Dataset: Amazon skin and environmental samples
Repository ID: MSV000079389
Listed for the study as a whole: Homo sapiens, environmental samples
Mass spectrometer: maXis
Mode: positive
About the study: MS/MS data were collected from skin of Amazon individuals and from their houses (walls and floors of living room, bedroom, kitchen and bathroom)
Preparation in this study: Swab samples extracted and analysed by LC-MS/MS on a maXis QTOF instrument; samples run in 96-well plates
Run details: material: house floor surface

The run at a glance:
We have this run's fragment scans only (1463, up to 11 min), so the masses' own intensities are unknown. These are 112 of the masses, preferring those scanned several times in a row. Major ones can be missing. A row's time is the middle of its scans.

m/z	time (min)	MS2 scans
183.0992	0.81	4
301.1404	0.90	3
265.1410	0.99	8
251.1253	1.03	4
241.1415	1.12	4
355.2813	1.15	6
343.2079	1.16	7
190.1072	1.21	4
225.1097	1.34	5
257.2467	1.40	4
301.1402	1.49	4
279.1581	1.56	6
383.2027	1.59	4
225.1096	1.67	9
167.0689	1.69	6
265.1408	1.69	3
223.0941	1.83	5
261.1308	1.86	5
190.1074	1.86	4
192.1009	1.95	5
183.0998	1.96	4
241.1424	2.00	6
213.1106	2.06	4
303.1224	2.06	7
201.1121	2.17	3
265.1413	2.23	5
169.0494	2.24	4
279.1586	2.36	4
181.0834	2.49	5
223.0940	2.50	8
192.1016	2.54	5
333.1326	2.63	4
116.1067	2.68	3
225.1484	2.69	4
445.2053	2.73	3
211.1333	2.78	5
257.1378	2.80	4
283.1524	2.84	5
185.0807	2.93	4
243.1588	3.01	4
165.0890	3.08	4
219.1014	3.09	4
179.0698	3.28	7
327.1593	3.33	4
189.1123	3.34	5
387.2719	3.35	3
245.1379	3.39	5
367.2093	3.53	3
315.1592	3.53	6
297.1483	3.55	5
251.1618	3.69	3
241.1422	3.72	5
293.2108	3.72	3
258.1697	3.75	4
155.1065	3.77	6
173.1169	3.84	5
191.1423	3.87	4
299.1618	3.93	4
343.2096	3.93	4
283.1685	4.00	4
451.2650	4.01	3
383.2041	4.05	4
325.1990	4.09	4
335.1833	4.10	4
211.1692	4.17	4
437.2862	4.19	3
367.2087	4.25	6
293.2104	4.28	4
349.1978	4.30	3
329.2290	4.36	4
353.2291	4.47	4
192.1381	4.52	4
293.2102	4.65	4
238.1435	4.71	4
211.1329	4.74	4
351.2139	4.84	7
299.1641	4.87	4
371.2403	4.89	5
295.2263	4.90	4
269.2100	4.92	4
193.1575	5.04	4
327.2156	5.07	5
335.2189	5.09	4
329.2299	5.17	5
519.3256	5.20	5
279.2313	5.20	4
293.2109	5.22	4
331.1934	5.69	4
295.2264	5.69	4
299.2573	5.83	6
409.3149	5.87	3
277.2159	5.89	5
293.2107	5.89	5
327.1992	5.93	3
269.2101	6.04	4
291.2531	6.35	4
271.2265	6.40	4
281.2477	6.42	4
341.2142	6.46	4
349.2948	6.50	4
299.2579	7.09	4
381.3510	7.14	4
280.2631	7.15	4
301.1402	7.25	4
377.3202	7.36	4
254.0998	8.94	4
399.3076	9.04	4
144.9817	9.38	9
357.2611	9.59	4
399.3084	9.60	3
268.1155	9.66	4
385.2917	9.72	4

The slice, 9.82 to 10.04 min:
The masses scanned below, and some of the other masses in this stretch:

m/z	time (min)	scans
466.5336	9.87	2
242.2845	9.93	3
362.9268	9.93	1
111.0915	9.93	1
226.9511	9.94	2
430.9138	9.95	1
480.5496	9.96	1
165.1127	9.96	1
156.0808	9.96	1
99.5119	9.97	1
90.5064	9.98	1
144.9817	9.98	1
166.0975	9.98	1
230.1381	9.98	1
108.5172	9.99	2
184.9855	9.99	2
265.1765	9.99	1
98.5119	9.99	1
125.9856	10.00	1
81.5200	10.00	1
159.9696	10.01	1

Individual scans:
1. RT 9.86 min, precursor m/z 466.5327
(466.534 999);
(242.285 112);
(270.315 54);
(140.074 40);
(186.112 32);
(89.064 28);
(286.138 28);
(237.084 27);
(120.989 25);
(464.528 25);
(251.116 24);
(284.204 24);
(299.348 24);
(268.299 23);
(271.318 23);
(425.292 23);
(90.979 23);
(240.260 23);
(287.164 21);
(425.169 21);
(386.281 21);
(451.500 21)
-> Best ion formula, uncertain: C32H68N+. A better scan would help confirm this.

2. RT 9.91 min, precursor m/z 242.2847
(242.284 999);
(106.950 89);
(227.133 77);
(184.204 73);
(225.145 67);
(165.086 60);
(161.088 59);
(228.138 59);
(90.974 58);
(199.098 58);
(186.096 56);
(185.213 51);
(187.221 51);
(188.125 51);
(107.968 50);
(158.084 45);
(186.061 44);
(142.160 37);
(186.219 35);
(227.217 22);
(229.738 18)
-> Best ion formula, uncertain: C16H36N+.

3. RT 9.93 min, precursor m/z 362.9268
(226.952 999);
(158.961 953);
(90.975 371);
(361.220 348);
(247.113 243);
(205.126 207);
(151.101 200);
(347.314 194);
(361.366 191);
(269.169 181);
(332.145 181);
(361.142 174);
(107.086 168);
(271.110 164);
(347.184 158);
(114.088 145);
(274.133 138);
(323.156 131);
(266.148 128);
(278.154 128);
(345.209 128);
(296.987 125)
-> Likely salt cluster ion. A better scan would help confirm this.

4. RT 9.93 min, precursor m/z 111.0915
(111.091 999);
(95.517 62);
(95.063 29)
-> Best ion formula, uncertain: C6H11N2+. A better scan would help confirm this.

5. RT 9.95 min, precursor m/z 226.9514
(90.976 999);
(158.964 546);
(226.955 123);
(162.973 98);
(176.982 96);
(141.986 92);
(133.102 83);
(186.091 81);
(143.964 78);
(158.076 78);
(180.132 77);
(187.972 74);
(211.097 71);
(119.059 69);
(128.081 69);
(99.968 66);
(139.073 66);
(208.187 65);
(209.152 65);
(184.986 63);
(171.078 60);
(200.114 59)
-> Likely salt cluster ion. A better scan would help confirm this.

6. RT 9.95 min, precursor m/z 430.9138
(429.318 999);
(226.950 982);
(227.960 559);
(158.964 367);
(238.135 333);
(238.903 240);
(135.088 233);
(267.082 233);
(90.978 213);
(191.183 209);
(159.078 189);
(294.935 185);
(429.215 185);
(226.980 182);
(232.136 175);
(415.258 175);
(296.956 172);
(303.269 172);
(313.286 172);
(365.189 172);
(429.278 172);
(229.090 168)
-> Likely salt cluster ion. A better scan would help confirm this.

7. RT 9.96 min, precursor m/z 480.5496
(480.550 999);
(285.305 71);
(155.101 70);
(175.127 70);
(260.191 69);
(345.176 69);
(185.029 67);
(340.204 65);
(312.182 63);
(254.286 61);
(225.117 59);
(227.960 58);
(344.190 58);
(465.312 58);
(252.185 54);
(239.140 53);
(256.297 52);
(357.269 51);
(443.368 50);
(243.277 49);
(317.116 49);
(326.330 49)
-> Best ion formula, uncertain: C33H70N+. A better scan would help confirm this.

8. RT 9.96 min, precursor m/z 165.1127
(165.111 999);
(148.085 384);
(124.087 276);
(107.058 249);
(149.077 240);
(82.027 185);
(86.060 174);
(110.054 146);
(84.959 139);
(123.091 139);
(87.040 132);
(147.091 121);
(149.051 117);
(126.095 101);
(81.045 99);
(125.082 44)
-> By mass alone: 125.082 C5H9N4+, 124.087 C6H10N3+, 86.060 C4H8NO+, 81.045 C4H5N2+.

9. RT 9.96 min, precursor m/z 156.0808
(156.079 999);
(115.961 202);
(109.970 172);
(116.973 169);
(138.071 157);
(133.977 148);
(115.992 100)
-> Best ion formula, uncertain: C11H10N+. A better scan would help confirm this.

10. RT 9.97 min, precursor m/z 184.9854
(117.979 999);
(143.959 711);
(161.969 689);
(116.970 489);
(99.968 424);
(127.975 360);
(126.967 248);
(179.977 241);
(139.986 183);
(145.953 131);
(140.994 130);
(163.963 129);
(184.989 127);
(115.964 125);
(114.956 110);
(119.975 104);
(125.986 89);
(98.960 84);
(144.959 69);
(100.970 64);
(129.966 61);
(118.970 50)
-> Likely inorganic or metal-containing ion.

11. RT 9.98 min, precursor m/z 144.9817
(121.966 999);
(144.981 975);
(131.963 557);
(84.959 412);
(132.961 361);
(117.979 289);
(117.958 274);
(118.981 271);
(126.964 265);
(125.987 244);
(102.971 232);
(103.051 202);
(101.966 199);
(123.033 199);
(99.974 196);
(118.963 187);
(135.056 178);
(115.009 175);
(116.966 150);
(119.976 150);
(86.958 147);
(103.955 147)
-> Best ion formula, uncertain: C2H7ClO3P+. Some main peaks are unassigned, so the spectrum may be mixed.

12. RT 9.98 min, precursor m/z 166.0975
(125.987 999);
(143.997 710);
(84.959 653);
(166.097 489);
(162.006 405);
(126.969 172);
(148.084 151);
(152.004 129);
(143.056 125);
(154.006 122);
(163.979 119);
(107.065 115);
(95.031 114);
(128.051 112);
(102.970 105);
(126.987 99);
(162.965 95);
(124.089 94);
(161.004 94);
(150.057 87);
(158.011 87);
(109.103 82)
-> Best ion formula, uncertain: C8H12N3O+. A better scan would help confirm this. Some main peaks are unassigned, so the spectrum may be mixed.

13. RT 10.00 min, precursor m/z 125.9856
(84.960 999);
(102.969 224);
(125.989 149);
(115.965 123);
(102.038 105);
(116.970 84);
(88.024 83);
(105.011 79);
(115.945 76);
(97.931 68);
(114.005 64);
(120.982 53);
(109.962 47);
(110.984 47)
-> Likely calcium adduct ion: CaC3H4NO2+.

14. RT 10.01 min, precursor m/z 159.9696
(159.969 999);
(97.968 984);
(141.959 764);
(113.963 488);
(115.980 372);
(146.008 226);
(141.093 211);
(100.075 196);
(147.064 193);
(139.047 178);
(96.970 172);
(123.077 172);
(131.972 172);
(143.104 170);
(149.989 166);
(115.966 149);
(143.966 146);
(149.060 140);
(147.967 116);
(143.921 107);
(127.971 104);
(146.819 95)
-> Best ion formula, uncertain: C4H2NO4S+. A better scan would help confirm this.

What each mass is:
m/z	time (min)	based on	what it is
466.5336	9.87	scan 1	tentatively C32H68N+
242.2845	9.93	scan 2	tentatively C16H36N+
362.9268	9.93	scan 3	probably a salt cluster ion
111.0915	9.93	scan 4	tentatively C6H11N2+
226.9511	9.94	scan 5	probably a salt cluster ion
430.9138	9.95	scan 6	probably a salt cluster ion
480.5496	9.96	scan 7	tentatively C33H70N+
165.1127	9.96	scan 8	unknown
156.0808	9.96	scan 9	tentatively C11H10N+
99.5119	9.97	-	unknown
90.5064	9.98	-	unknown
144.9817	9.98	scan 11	tentatively C2H7ClO3P+ (the spectrum may be mixed)
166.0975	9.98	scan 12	tentatively C8H12N3O+ (the spectrum may be mixed)
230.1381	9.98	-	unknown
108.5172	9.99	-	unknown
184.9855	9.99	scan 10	probably an inorganic or metal-containing ion
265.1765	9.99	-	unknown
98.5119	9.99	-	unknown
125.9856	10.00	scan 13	probably a calcium adduct ion
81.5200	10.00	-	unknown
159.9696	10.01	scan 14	tentatively C4H2NO4S+